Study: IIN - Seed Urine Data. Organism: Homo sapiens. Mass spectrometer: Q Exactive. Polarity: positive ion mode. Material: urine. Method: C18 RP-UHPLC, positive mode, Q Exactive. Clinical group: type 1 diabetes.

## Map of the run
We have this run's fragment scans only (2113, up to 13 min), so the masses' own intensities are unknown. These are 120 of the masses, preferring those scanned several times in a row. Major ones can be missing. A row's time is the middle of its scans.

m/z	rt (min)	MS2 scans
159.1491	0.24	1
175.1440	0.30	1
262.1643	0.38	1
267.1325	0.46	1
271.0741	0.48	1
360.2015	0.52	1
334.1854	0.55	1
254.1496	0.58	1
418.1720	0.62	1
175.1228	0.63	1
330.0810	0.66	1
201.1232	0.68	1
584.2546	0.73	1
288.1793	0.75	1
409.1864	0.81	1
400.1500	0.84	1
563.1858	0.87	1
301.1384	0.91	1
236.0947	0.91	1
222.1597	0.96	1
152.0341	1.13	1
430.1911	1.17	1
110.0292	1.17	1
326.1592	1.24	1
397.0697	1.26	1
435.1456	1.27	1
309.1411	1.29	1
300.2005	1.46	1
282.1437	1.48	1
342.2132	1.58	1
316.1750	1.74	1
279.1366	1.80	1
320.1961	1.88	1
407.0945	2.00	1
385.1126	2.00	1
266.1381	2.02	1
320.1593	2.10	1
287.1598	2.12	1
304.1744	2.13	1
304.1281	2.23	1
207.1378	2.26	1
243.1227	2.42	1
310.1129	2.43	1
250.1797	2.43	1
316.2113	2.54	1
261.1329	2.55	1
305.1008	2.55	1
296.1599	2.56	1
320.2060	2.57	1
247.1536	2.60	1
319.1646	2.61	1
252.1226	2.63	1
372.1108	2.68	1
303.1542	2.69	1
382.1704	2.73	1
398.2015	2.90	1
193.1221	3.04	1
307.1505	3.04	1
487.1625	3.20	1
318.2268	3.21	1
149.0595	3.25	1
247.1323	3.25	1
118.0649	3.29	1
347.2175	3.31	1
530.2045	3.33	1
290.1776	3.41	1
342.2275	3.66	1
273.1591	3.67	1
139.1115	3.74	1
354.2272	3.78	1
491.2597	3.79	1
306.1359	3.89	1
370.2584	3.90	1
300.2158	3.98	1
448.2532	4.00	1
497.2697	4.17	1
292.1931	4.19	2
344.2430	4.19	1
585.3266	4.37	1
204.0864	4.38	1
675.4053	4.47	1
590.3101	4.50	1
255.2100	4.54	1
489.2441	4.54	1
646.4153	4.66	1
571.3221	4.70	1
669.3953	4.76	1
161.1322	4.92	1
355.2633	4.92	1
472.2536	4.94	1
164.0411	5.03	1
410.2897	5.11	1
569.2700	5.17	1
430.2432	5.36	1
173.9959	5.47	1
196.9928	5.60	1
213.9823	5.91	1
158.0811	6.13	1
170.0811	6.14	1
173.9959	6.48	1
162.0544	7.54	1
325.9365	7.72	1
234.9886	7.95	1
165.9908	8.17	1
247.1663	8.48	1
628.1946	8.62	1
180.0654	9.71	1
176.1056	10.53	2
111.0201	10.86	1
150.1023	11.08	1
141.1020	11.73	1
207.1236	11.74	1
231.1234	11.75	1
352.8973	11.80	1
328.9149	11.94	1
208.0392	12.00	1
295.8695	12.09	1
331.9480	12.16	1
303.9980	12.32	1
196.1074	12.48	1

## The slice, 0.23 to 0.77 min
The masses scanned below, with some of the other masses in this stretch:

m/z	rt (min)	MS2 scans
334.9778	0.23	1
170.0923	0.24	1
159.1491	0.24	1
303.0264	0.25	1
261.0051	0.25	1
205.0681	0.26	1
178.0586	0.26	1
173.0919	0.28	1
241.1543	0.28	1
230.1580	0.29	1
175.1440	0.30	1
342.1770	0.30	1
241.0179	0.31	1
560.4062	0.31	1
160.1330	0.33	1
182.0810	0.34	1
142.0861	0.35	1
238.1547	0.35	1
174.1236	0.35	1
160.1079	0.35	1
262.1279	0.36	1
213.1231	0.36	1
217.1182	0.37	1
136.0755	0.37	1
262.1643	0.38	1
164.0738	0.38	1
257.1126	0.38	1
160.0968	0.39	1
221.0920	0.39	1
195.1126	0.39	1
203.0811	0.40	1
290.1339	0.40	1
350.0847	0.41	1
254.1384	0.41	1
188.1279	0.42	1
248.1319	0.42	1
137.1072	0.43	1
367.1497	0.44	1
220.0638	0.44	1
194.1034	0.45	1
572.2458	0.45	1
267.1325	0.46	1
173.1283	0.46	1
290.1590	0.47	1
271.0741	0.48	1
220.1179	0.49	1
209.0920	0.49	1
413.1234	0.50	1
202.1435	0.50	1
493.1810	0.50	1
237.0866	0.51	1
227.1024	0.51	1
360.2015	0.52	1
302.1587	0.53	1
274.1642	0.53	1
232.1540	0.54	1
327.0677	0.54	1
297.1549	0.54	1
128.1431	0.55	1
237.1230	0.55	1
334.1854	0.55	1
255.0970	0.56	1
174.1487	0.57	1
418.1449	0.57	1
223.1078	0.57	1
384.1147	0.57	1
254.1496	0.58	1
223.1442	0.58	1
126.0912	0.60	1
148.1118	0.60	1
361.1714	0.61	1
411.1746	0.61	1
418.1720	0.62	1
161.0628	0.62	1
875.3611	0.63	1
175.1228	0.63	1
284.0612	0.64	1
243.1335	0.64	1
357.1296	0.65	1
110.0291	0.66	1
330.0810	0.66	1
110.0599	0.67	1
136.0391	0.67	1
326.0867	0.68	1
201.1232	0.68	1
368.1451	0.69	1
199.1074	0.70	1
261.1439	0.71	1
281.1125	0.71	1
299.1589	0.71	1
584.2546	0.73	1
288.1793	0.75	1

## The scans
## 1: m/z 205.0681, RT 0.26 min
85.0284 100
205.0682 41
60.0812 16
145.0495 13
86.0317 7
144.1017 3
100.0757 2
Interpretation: [M+Na]+ of C6H14O6; probably Mannitol, OCC(O)C(O)C(O)C(O)CO or a near isomer. (p = 0.83).
Peak formulas, by exact mass: 205.0682 C6H14NaO6+ (precursor) | 145.0495 C6H9O4+ | 85.0284 C4H5O2+

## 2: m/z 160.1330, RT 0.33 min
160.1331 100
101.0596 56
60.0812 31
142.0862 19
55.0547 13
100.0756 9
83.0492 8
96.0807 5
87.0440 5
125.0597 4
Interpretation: Ion formula C8H18NO2+; adduct and structure open. (p = 1.00).
Peak formulas, by exact mass: 160.1331 C8H18NO2+ (precursor) | 101.0596 C5H9O2+ loss of C3H9N | 100.0756 C5H10NO+ loss of C3H8O | 96.0807 C6H10N+ | 87.0440 C4H7O2+ loss of C4H11N | 83.0492 C5H7O+ | 60.0812 C3H10N+ | 55.0547 C4H7+

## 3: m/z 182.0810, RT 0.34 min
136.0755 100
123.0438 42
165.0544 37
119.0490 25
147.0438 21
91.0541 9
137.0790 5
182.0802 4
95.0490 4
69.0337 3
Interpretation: Putatively Tyrosine (C9H11NO3, [M+H]+): NC(Cc1ccc(O)cc1)C(=O)O A positional isomer or stereoisomer could give the same spectrum.
Peak formulas, by exact mass: 182.0802 C9H12NO3+ (precursor) | 165.0544 C9H9O3+ loss of NH3 | 147.0438 C9H7O2+ loss of H2O + NH3 | 136.0755 C8H10NO+ loss of CH2O2 | 123.0438 C7H7O2+ loss of C2H5NO | 119.0490 C8H7O+ loss of CH5NO2 | 95.0490 C6H7O+ loss of C3H5NO2 | 91.0541 C7H7+ loss of C2H5NO3

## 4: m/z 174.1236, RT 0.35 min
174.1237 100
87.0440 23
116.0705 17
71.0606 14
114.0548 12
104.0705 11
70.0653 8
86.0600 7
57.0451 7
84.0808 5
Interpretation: Ion C7H16N3O2+, likely [M+H]+ of C7H15N3O2; structure open. (p = 0.95).
Chance of each structure for C7H15N3O2 [M+H]+: CN=C(NC)NCCCC(=O)O (in silico) (22%) | not listed (78%)
Peak formulas, by exact mass: 174.1237 C7H16N3O2+ (precursor) | 116.0705 C5H10NO2+ loss of C2H6N2 | 114.0548 C5H8NO2+ loss of C2H8N2 | 104.0705 C4H10NO2+ loss of C3H6N2 | 87.0440 C4H7O2+ loss of C3H9N3 | 86.0600 C4H8NO+ loss of C3H8N2O | 84.0808 C5H10N+ loss of C2H6N2O2 | 71.0606 C3H7N2+ | 70.0653 C4H8N+ | 57.0451 C2H5N2+

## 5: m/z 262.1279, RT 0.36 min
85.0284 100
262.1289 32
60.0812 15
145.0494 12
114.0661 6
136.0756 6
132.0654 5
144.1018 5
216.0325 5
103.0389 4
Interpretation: acylcarnitine; CAR 4:1;O2; C11H19NO6; [M+H]+.
Peak formulas, by exact mass: 262.1289 C11H20NO6+ (precursor) | 145.0494 C6H9O4+ | 144.1018 C7H14NO2+ | 136.0756 C8H10NO+ | 132.0654 C5H10NO3+ | 103.0389 C4H7O3+ | 85.0284 C4H5O2+ | 60.0812 C3H10N+

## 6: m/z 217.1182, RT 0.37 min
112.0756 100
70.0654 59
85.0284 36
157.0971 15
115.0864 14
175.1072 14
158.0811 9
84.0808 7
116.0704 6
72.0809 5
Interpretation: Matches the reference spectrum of 2,5-Bis(acetylamino)pentanoic acid. Formula C9H16N2O4, ion [M+H]+, structure CC(=O)NCCCC(NC(C)=O)C(=O)O. A positional isomer or stereoisomer could give the same spectrum.
Peak formulas, by exact mass: 175.1072 C7H15N2O3+ loss of C2H2O | 158.0811 C7H12NO3+ loss of C2H5NO | 157.0971 C7H13N2O2+ loss of C2H4O2 | 116.0704 C5H10NO2+ | 115.0864 C5H11N2O+ | 112.0756 C6H10NO+ | 85.0284 C4H5O2+ | 84.0808 C5H10N+ | 72.0809 C4H10N+ | 70.0654 C4H8N+

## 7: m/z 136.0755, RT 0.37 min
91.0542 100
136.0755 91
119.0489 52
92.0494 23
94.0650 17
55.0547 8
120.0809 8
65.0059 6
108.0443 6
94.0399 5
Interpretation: Ion formula C8H10NO+; adduct and structure open. May be an in-source fragment. (p = 1.00).
Peak formulas, by exact mass: 136.0755 C8H10NO+ (precursor) | 119.0489 C8H7O+ loss of NH3 | 108.0443 C6H6NO+ loss of C2H4 | 94.0650 C6H8N+ loss of C2H2O | 92.0494 C6H6N+ loss of C2H4O | 91.0542 C7H7+ loss of CH3NO | 55.0547 C4H7+ loss of C4H3NO

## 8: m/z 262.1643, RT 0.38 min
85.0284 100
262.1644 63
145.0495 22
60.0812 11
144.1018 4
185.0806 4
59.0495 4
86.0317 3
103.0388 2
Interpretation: [M+H]+ of CAR 5:0;O, C12H23NO5 (rule-based lipid annotation). The places of the oxygens and of any double bond are not determined.
Peak formulas, by exact mass: 262.1644 C12H24NO5+ (precursor) | 145.0495 C6H9O4+ | 144.1018 C7H14NO2+ | 85.0284 C4H5O2+ | 60.0812 C3H10N+

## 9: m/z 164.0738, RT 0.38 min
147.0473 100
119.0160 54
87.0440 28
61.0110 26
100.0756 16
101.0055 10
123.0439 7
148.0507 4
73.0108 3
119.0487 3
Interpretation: Ion formula C6H14NO2S+; adduct and structure open. (p = 1.00). Class: Carboxylic acids and derivatives.
Peak formulas, by exact mass: 147.0473 C6H11O2S+ loss of NH3 | 119.0160 C4H7O2S+ loss of C2H7N | 101.0055 C4H5OS+ | 100.0756 C5H10NO+ loss of CH4OS | 87.0440 C4H7O2+ loss of C2H7NS | 61.0110 C2H5S+

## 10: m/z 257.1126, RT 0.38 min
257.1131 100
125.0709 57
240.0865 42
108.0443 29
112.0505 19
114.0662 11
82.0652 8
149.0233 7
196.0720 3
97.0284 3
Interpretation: Ion C11H17N2O5+, likely [M+H]+ of C11H16N2O5; structure open. (p = 0.81).
Chance of each structure for C11H16N2O5 [M+H]+: 1-(beta-Ribofuranosyl)-1,4-dihydronicotinamide, NC(=O)C1=CN(C2OC(CO)C(O)C2O)C=CC1 (45%) | not listed (55%)
Peak formulas, by exact mass: 257.1131 C11H17N2O5+ (precursor) | 240.0865 C11H14NO5+ loss of NH3 | 149.0233 C8H5O3+ | 125.0709 C6H9N2O+ | 108.0443 C6H6NO+ | 97.0284 C5H5O2+ | 82.0652 C5H8N+

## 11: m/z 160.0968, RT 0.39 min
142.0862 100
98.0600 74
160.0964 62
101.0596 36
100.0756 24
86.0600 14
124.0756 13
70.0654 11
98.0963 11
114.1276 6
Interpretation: Ion formula C7H14NO3+; adduct and structure open. (p = 1.00).
Peak formulas, by exact mass: 160.0964 C7H14NO3+ (precursor) | 142.0862 C7H12NO2+ loss of H2O | 124.0756 C7H10NO+ loss of 2 H2O | 101.0596 C5H9O2+ loss of C2H5NO | 100.0756 C5H10NO+ loss of C2H4O2 | 98.0963 C6H12N+ loss of CH2O3 | 98.0600 C5H8NO+ loss of C2H6O2 | 86.0600 C4H8NO+ loss of C3H6O2 | 70.0654 C4H8N+ loss of C3H6O3

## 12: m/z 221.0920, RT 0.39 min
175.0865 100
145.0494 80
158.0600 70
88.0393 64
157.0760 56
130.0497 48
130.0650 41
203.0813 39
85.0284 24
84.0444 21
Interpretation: Ion C11H13N2O3+, likely [M+H]+ of C11H12N2O3; structure open. (p = 0.98).
Chance of each structure for C11H12N2O3 [M+H]+: Oxindolylalanine, NC(CC1C(=O)Nc2ccccc21)C(=O)O (33%) | O=C(O)C1CC2(O)c3ccccc3NC2N1 (12%) | O=CC1CC2(O)c3ccccc3NC2(O)N1 (5%) | not listed (50%)
Peak formulas, by exact mass: 203.0813 C11H11N2O2+ loss of H2O | 175.0865 C10H11N2O+ loss of CH2O2 | 158.0600 C10H8NO+ loss of CH5NO2 | 157.0760 C10H9N2+ loss of CH2O2 + H2O | 130.0650 C9H8N+ loss of C2H5NO3 | 130.0497 C5H8NO3+ loss of C6H5N | 88.0393 C3H6NO2+ | 85.0284 C4H5O2+ | 84.0444 C4H6NO+

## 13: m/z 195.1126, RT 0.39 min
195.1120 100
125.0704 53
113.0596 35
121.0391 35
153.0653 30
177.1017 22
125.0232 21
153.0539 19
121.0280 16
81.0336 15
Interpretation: Ion formula C10H15N2O2+; adduct and structure open. (p = 1.00).
Peak formulas, by exact mass: 195.1120 C10H15N2O2+ (precursor) | 177.1017 C10H13N2O+ loss of H2O | 153.0653 C7H9N2O2+ loss of C3H6 | 125.0704 C6H9N2O+ loss of C4H6O | 121.0391 C6H5N2O+ loss of C4H10O | 121.0280 C7H5O2+ loss of C3H10N2 | 113.0596 C6H9O2+ loss of C4H6N2 | 81.0336 C5H5O+

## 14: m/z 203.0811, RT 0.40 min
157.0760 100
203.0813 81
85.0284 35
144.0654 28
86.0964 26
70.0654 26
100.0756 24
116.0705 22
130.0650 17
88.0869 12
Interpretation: Ion formula C11H11N2O2+; adduct and structure open. (p = 0.99).
Peak formulas, by exact mass: 203.0813 C11H11N2O2+ (precursor) | 157.0760 C10H9N2+ loss of CH2O2 | 130.0650 C9H8N+ loss of C2H3NO2 | 85.0284 C4H5O2+

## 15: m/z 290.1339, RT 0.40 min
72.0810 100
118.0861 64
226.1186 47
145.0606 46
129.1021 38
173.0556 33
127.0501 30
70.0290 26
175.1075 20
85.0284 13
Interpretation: Ion C11H20N3O6+, likely [M+H]+ of C11H19N3O6; structure open. (p = 0.99).
Chance of each structure for C11H19N3O6 [M+H]+: Asp-Gly-Val, CC(C)C(NC(=O)CNC(=O)C(N)CC(=O)O)C(=O)O (8%) | CC(C)C(NC(=O)CNC(=O)CC(N)C(=O)O)C(=O)O (in silico) (3%) | not listed (89%)
Peak formulas, by exact mass: 226.1186 C10H16N3O3+ loss of CH2O2 + H2O | 175.1075 C7H15N2O3+ | 173.0556 C6H9N2O4+ | 145.0606 C5H9N2O3+ | 129.1021 C6H13N2O+ | 127.0501 C5H7N2O2+ | 118.0861 C5H12NO2+ | 85.0284 C4H5O2+ | 72.0810 C4H10N+ | 70.0290 C3H4NO+

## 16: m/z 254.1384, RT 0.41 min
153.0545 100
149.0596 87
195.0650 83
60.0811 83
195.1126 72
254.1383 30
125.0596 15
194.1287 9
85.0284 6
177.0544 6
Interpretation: Ion formula C13H20NO4+; adduct and structure open. (p = 0.99). Class: Carboxylic acids and derivatives.
Peak formulas, by exact mass: 254.1383 C13H20NO4+ (precursor) | 195.0650 C10H11O4+ loss of C3H9N | 177.0544 C10H9O3+ | 153.0545 C8H9O3+ | 149.0596 C9H9O2+ | 125.0596 C7H9O2+ | 85.0284 C4H5O2+ | 60.0811 C3H10N+

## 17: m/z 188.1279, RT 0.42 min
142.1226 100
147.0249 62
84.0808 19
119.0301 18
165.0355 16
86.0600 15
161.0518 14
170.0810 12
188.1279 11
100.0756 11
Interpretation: Ion C9H18NO3+, likely [M+H]+ of C9H17NO3; structure open. (p = 0.97).
Peak formulas, by exact mass: 188.1279 C9H18NO3+ (precursor) | 142.1226 C8H16NO+ loss of CH2O2 | 100.0756 C5H10NO+ loss of C4H8O2 | 86.0600 C4H8NO+ | 84.0808 C5H10N+

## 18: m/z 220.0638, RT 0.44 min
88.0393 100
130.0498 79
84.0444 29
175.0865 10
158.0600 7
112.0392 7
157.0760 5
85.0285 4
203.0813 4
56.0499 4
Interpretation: Ion C8H14NO4S+, likely [M+H]+ of C8H13NO4S; structure open. (p = 0.99).
Chance of each structure for C8H13NO4S [M+H]+: N-acetyl-S-(1Z)-propenyl-cysteine-sulfoxide, CC=CS(=O)CC(NC(C)=O)C(=O)O (19%) | not listed (81%)
Peak formulas, by exact mass: 130.0498 C5H8NO3+ loss of C3H6OS | 112.0392 C5H6NO2+ | 88.0393 C3H6NO2+ | 85.0285 C4H5O2+ | 84.0444 C4H6NO+

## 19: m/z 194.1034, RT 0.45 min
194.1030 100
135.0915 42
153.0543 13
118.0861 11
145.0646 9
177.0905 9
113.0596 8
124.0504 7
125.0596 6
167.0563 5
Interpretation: Ion formula C8H12N5O+; adduct and structure open. A better scan would help confirm this.

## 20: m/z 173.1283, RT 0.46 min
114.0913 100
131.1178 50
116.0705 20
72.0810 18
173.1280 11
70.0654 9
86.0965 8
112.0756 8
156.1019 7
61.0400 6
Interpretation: Ion C8H17N2O2+, likely [M+H]+ of C8H16N2O2; structure open. (p = 0.94).
Peak formulas, by exact mass: 173.1280 C8H17N2O2+ (precursor) | 156.1019 C8H14NO2+ loss of NH3 | 131.1178 C6H15N2O+ loss of C2H2O | 116.0705 C5H10NO2+ loss of C3H7N | 114.0913 C6H12NO+ loss of C2H5NO | 112.0756 C6H10NO+ loss of C2H7NO | 86.0965 C5H12N+ loss of C3H5NO2 | 72.0810 C4H10N+ | 70.0654 C4H8N+

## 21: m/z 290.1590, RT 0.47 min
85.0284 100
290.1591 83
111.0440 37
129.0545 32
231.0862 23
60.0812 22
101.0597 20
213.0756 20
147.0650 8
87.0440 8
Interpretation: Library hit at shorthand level: CAR 6:1;O2 | C13H23NO6 | [M+H]+. The places of the oxygens and of any double bond are not determined.
Peak formulas, by exact mass: 290.1591 C13H24NO6+ (precursor) | 231.0862 C10H15O6+ loss of C3H9N | 213.0756 C10H13O5+ | 129.0545 C6H9O3+ | 111.0440 C6H7O2+ | 101.0597 C5H9O2+ | 85.0284 C4H5O2+ | 60.0812 C3H10N+

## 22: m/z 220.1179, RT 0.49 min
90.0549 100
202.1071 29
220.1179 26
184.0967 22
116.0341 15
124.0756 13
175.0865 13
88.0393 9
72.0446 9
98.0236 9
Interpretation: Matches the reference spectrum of pantothenic acid. Formula C9H17NO5, ion [M+H]+, structure CC(C)(CO)C(O)C(=O)NCCC(=O)O. Stereochemistry is not determined.
Peak formulas, by exact mass: 220.1179 C9H18NO5+ (precursor) | 202.1071 C9H16NO4+ loss of H2O | 184.0967 C9H14NO3+ loss of 2 H2O | 124.0756 C7H10NO+ | 116.0341 C4H6NO3+ from *C(=O)NCCC(=O)O | 98.0236 C4H4NO2+ | 90.0549 C3H8NO2+ | 72.0446 C3H6NO+

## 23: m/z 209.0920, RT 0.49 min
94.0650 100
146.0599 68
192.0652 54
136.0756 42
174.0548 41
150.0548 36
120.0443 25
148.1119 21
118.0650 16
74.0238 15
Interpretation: Level 2: Kynurenine | C10H12N2O3 | [M+H]+ | Nc1ccccc1C(=O)CC(N)C(=O)O No standard was run, so an isomer is possible.
Peak formulas, by exact mass: 192.0652 C10H10NO3+ loss of NH3 | 174.0548 C10H8NO2+ loss of H2O + NH3 | 150.0548 C8H8NO2+ loss of C2H5NO | 146.0599 C9H8NO+ loss of CH5NO2 | 136.0756 C8H10NO+ from *CC(=O)c1ccccc1N | 120.0443 C7H6NO+ from *C(=O)c1ccccc1N | 118.0650 C8H8N+ loss of C2H5NO3 | 94.0650 C6H8N+ from *c1ccccc1N | 74.0238 C2H4NO2+

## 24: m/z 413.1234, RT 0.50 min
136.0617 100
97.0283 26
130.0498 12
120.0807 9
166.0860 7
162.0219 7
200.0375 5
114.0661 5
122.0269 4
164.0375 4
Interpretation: Ion C15H21N6O6S+, likely [M+H]+ of C15H20N6O6S; structure open. (p = 0.99).
Chance of each structure for C15H20N6O6S [M+H]+: CC(=O)NC(CSCC1OC(n2cnc3c(N)ncnc32)C(O)C1O)C(=O)O (in silico) (22%) | not listed (78%)
Peak formulas, by exact mass: 200.0375 C8H10NO3S+ | 166.0860 C9H12NO2+ | 164.0375 C5H10NO3S+ | 162.0219 C5H8NO3S+ | 136.0617 C5H6N5+ | 130.0498 C5H8NO3+ | 122.0269 C3H8NO2S+ | 120.0807 C8H10N+ | 114.0661 C4H8N3O+ | 97.0283 C5H5O2+

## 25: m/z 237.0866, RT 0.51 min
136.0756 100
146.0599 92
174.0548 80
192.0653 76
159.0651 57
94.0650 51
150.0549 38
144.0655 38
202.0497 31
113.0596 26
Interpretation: C11H12N2O4, [M+H]+: Formylkynurenine or an isomer (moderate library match). NC(CC(=O)c1ccccc1NC=O)C(=O)O.
Peak formulas, by exact mass: 202.0497 C11H8NO3+ loss of H2O + NH3 | 192.0653 C10H10NO3+ loss of CH3NO | 174.0548 C10H8NO2+ loss of CH5NO2 | 150.0549 C8H8NO2+ loss of C3H5NO2 | 146.0599 C9H8NO+ loss of C2H5NO3 | 136.0756 C8H10NO+ | 94.0650 C6H8N+

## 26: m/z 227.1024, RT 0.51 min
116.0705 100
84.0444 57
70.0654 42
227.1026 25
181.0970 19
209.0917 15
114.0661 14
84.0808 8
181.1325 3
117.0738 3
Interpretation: Neutral formula C10H14N2O4 ([M+H]+); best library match PyroGlu-Pro, SMILES C(=O)(O)C1CCCN1C(=O)C1CCC(=O)N1. A positional isomer or stereoisomer could give the same spectrum.
Peak formulas, by exact mass: 227.1026 C10H15N2O4+ (precursor) | 209.0917 C10H13N2O3+ loss of H2O | 181.0970 C9H13N2O2+ loss of CH2O2 | 116.0705 C5H10NO2+ | 84.0808 C5H10N+ | 84.0444 C4H6NO+ from *C1CCC(=O)N1 | 70.0654 C4H8N+ pyrrolinium (proline/pyrrolidine immonium)

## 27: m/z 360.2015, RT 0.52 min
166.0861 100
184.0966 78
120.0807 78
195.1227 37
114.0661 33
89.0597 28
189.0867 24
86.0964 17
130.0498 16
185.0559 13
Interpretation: Fragments with one fitting formula: 130.0498 C5H8NO3+, 120.0807 C8H10N+, 114.0661 C4H8N3O+, 89.0597 C4H9O2+, 86.0964 C5H12N+.

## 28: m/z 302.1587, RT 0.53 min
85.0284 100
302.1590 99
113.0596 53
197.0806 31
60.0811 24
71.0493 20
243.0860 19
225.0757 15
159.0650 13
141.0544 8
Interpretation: [M+H]+ of CAR 7:2;O2, C14H23NO6 (rule-based lipid annotation). Only the carbons, unsaturation and extra oxygens of the chain are known.
Peak formulas, by exact mass: 302.1590 C14H24NO6+ (precursor) | 243.0860 C11H15O6+ loss of C3H9N | 225.0757 C11H13O5+ | 197.0806 C10H13O4+ | 159.0650 C7H11O4+ | 141.0544 C7H9O3+ | 113.0596 C6H9O2+ | 85.0284 C4H5O2+ | 71.0493 C4H7O+ | 60.0811 C3H10N+

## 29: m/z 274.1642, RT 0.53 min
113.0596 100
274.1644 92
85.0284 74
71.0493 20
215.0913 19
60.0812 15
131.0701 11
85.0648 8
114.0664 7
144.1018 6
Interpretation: Lipid: CAR 6:1;O (C13H23NO5, [M+H]+).
Peak formulas, by exact mass: 274.1644 C13H24NO5+ (precursor) | 215.0913 C10H15O5+ loss of C3H9N | 144.1018 C7H14NO2+ | 131.0701 C6H11O3+ | 113.0596 C6H9O2+ | 85.0648 C5H9O+ | 85.0284 C4H5O2+ | 71.0493 C4H7O+ | 60.0812 C3H10N+

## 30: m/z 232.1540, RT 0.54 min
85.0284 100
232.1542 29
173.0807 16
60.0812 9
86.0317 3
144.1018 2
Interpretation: Lipid CAR 4:0 (C11H21NO4, [M+H]+), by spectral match.
Peak formulas, by exact mass: 232.1542 C11H22NO4+ (precursor) | 173.0807 C8H13O4+ loss of C3H9N | 144.1018 C7H14NO2+ loss of C4H8O2 | 85.0284 C4H5O2+ | 60.0812 C3H10N+

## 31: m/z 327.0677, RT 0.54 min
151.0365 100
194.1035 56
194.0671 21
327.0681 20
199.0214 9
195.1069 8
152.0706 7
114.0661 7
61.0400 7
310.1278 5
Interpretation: Ion C12H16NaO9+, likely [M+Na]+ of C12H16O9; structure open. (p = 0.97). Class: Organooxygen compounds.
Chance of each structure for C12H16O9 [M+Na]+: CC1=C(OC2OC(C(=O)O)C(O)C(O)C2O)C(=O)C(C)O1 (in silico) (11%) | not listed (89%)
Peak formulas, by exact mass: 327.0681 C12H16NaO9+ (precursor) | 199.0214 C6H8NaO6+ | 151.0365 C6H8NaO3+

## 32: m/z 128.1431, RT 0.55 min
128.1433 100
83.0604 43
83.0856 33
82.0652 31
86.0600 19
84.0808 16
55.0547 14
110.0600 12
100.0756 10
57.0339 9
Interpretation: Ion C8H18N+, likely [M+H]+ of C8H17N; structure open.

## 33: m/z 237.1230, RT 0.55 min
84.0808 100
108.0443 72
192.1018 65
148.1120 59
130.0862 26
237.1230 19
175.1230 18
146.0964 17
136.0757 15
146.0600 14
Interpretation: Ion formula C12H17N2O3+; adduct and structure open. (p = 0.97).
Peak formulas, by exact mass: 237.1230 C12H17N2O3+ (precursor) | 192.1018 C11H14NO2+ loss of CH3NO | 175.1230 C11H15N2+ loss of CH2O3 | 148.1120 C10H14N+ loss of C2H3NO3 | 146.0964 C10H12N+ loss of C2H5NO3 | 146.0600 C9H8NO+ loss of C3H9NO2 | 136.0757 C8H10NO+ | 130.0862 C6H12NO2+ | 108.0443 C6H6NO+ | 84.0808 C5H10N+

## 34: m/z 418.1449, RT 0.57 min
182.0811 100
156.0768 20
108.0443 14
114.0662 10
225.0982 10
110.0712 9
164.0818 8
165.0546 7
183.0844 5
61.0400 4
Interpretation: Best ion formula, uncertain: C16H24N3O10+. (p = 0.56).
Peak formulas, by exact mass: 182.0811 C9H12NO3+ | 165.0546 C9H9O3+ | 164.0818 C8H10N3O+ | 156.0768 C6H10N3O2+ | 114.0662 C4H8N3O+ | 110.0712 C5H8N3+ | 108.0443 C6H6NO+

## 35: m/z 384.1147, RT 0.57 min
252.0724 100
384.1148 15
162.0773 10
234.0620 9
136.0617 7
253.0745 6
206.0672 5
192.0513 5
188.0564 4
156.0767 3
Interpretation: S-N6-succinyladenosine, C14H17N5O8, [M+H]+, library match (level 2). SMILES OC(=O)C(CC(=O)O)Nc1ncnc2c1ncn2C1OC(CO)C(O)C1O A positional isomer or stereoisomer could give the same spectrum.
Peak formulas, by exact mass: 384.1148 C14H18N5O8+ (precursor) | 252.0724 C9H10N5O4+ from *n1cnc2c(NC(CC(=O)O)C(=O)O)ncnc21 | 234.0620 C9H8N5O3+ | 206.0672 C8H8N5O2+ | 192.0513 C7H6N5O2+ | 188.0564 C8H6N5O+ | 162.0773 C7H8N5+ | 136.0617 C5H6N5+ protonated adenine

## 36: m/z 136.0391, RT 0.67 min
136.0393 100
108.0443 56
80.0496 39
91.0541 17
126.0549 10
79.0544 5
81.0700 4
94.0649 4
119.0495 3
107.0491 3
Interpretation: [M+H-H2O]+ of C7H7NO3; best candidate, uncertain: 5-Aminosalicylic acid, Nc1ccc(O)c(C(=O)O)c1. (p = 0.64). Class: Benzene and substituted derivatives.
Chance of each structure for C7H7NO3 [M+H-H2O]+: 5-Aminosalicylic acid, Nc1ccc(O)c(C(=O)O)c1 (64%) | 3-Hydroxyanthranilic acid, Nc1c(O)cccc1C(=O)O (6%) | 3-aminosalicylic acid, Nc1cccc(C(=O)O)c1O (4%) | not listed (26%)
Peak formulas, by exact mass: 136.0393 C7H6NO2+ (precursor) | 108.0443 C6H6NO+ loss of CO | 80.0496 C5H6N+ loss of C2O2

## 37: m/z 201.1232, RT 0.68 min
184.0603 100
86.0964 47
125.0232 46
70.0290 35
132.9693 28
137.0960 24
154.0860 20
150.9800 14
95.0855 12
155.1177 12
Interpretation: Best ion formula, uncertain: C9H17N2O3+.

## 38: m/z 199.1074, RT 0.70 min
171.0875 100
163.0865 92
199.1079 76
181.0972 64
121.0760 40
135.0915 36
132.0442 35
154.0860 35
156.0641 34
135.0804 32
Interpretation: Ion C9H15N2O3+, likely [M+H]+ of C9H14N2O3; structure open. (p = 0.80).
Chance of each structure for C9H14N2O3 [M+H]+: 2-Methyl-3-(2',3',4'-trihydroxybutyl)pyrazine, Cc1nccnc1CC(O)C(O)CO (13%) | not listed (87%)
Peak formulas, by exact mass: 199.1079 C9H15N2O3+ (precursor) | 181.0972 C9H13N2O2+ loss of H2O | 163.0865 C9H11N2O+ loss of 2 H2O | 154.0860 C8H12NO2+ loss of CH3NO | 135.0915 C8H11N2+ loss of CH2O2 + H2O | 132.0442 C8H6NO+ | 121.0760 C7H9N2+ loss of C2H6O3

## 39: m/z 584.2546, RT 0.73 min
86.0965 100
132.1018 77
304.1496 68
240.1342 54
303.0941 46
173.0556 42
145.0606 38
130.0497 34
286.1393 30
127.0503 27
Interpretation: Fragments with one fitting formula: 173.0556 C6H9N2O4+, 145.0606 C5H9N2O3+, 132.1018 C6H14NO2+, 130.0497 C5H8NO3+, 127.0503 C5H7N2O2+, 86.0965 C5H12N+.

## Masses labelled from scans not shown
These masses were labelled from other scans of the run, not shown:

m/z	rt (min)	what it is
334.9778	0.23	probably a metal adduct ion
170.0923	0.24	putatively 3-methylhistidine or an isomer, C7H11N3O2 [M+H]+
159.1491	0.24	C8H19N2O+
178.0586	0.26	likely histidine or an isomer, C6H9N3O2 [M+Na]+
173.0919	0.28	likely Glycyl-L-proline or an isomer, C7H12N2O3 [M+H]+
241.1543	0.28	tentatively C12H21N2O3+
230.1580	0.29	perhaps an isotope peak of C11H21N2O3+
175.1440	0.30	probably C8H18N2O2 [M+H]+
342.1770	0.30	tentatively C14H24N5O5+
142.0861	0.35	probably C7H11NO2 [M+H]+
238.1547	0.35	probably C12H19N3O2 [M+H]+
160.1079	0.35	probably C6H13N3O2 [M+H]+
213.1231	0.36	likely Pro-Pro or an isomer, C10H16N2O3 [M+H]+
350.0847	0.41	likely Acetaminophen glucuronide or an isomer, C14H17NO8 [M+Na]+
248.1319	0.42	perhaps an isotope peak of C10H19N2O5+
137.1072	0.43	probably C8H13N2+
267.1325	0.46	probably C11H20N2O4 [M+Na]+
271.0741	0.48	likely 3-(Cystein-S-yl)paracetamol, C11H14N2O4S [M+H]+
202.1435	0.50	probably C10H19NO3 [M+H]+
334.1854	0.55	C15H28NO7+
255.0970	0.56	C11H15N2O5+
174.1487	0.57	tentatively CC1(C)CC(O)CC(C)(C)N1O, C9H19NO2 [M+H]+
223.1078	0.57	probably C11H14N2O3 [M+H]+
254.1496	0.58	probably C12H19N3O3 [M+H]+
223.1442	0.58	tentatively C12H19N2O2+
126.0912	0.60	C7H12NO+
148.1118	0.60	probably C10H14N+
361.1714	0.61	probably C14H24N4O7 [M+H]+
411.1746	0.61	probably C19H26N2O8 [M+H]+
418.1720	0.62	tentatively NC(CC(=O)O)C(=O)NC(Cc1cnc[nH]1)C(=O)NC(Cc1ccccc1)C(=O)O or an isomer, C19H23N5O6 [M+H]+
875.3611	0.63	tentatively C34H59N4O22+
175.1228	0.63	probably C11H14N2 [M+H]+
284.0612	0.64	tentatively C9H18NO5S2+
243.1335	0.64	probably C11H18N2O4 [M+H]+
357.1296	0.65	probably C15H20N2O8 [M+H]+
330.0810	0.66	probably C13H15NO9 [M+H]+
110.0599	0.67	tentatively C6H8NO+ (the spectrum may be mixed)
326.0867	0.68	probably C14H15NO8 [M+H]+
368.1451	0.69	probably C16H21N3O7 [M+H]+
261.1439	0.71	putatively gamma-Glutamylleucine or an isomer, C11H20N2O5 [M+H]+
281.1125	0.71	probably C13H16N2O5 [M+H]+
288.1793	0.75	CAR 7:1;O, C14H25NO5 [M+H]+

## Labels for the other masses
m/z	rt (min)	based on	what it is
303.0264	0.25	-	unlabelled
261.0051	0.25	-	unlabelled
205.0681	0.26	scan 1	likely Mannitol or an isomer, C6H14O6 [M+Na]+
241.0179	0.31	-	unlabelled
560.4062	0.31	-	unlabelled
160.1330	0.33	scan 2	C8H18NO2+
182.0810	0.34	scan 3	putatively Tyrosine, C9H11NO3 [M+H]+
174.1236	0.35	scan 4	probably C7H15N3O2 [M+H]+
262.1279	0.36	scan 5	CAR 4:1;O2, C11H19NO6 [M+H]+
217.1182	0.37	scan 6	putatively 2,5-Bis(acetylamino)pentanoic acid, C9H16N2O4 [M+H]+
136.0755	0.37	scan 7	C8H10NO+
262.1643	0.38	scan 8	CAR 5:0;O, C12H23NO5 [M+H]+
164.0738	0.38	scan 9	C6H14NO2S+
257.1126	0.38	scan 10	probably C11H16N2O5 [M+H]+
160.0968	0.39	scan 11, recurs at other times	C7H14NO3+ (perhaps background, or a peak's tail)
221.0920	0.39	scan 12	probably C11H12N2O3 [M+H]+
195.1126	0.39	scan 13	C10H15N2O2+
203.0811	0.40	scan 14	C11H11N2O2+
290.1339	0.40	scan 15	probably C11H19N3O6 [M+H]+
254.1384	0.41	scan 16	C13H20NO4+
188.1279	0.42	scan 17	probably C9H17NO3 [M+H]+
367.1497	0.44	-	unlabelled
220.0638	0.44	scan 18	probably C8H13NO4S [M+H]+
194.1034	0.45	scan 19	probably C8H12N5O+
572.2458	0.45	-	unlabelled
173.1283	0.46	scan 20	probably C8H16N2O2 [M+H]+
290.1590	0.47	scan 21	putatively CAR 6:1;O2, C13H23NO6 [M+H]+
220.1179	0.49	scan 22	putatively pantothenic acid, C9H17NO5 [M+H]+
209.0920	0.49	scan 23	putatively Kynurenine, C10H12N2O3 [M+H]+
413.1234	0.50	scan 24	probably C15H20N6O6S [M+H]+
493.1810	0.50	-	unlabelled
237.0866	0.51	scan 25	tentatively Formylkynurenine or an isomer, C11H12N2O4 [M+H]+
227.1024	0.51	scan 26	putatively PyroGlu-Pro, C10H14N2O4 [M+H]+
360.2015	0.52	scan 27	unlabelled
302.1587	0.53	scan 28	CAR 7:2;O2, C14H23NO6 [M+H]+
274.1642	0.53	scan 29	CAR 6:1;O, C13H23NO5 [M+H]+
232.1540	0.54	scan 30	putatively CAR 4:0, C11H21NO4 [M+H]+
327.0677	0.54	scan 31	probably C12H16O9 [M+Na]+
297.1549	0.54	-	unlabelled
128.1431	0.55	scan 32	probably C8H17N [M+H]+
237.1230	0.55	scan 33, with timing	probably [M+H-NH3]+ of the molecule that gives 254.1496 (C12H19N3O3)
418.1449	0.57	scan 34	tentatively C16H24N3O10+
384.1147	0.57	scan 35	putatively S-N6-succinyladenosine, C14H17N5O8 [M+H]+
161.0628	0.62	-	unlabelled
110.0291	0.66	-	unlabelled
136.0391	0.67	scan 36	tentatively 5-Aminosalicylic acid, C7H7NO3 [M+H-H2O]+
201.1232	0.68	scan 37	tentatively C9H17N2O3+
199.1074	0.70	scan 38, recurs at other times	probably C9H14N2O3 [M+H]+ (perhaps background, or a peak's tail)
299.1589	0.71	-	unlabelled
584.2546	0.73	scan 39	unlabelled

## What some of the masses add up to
- At 0.58 min, 2 masses probably come from one molecule, C12H19N3O3: 254.1496 [M+H]+ and 237.1230 [M+H-NH3]+.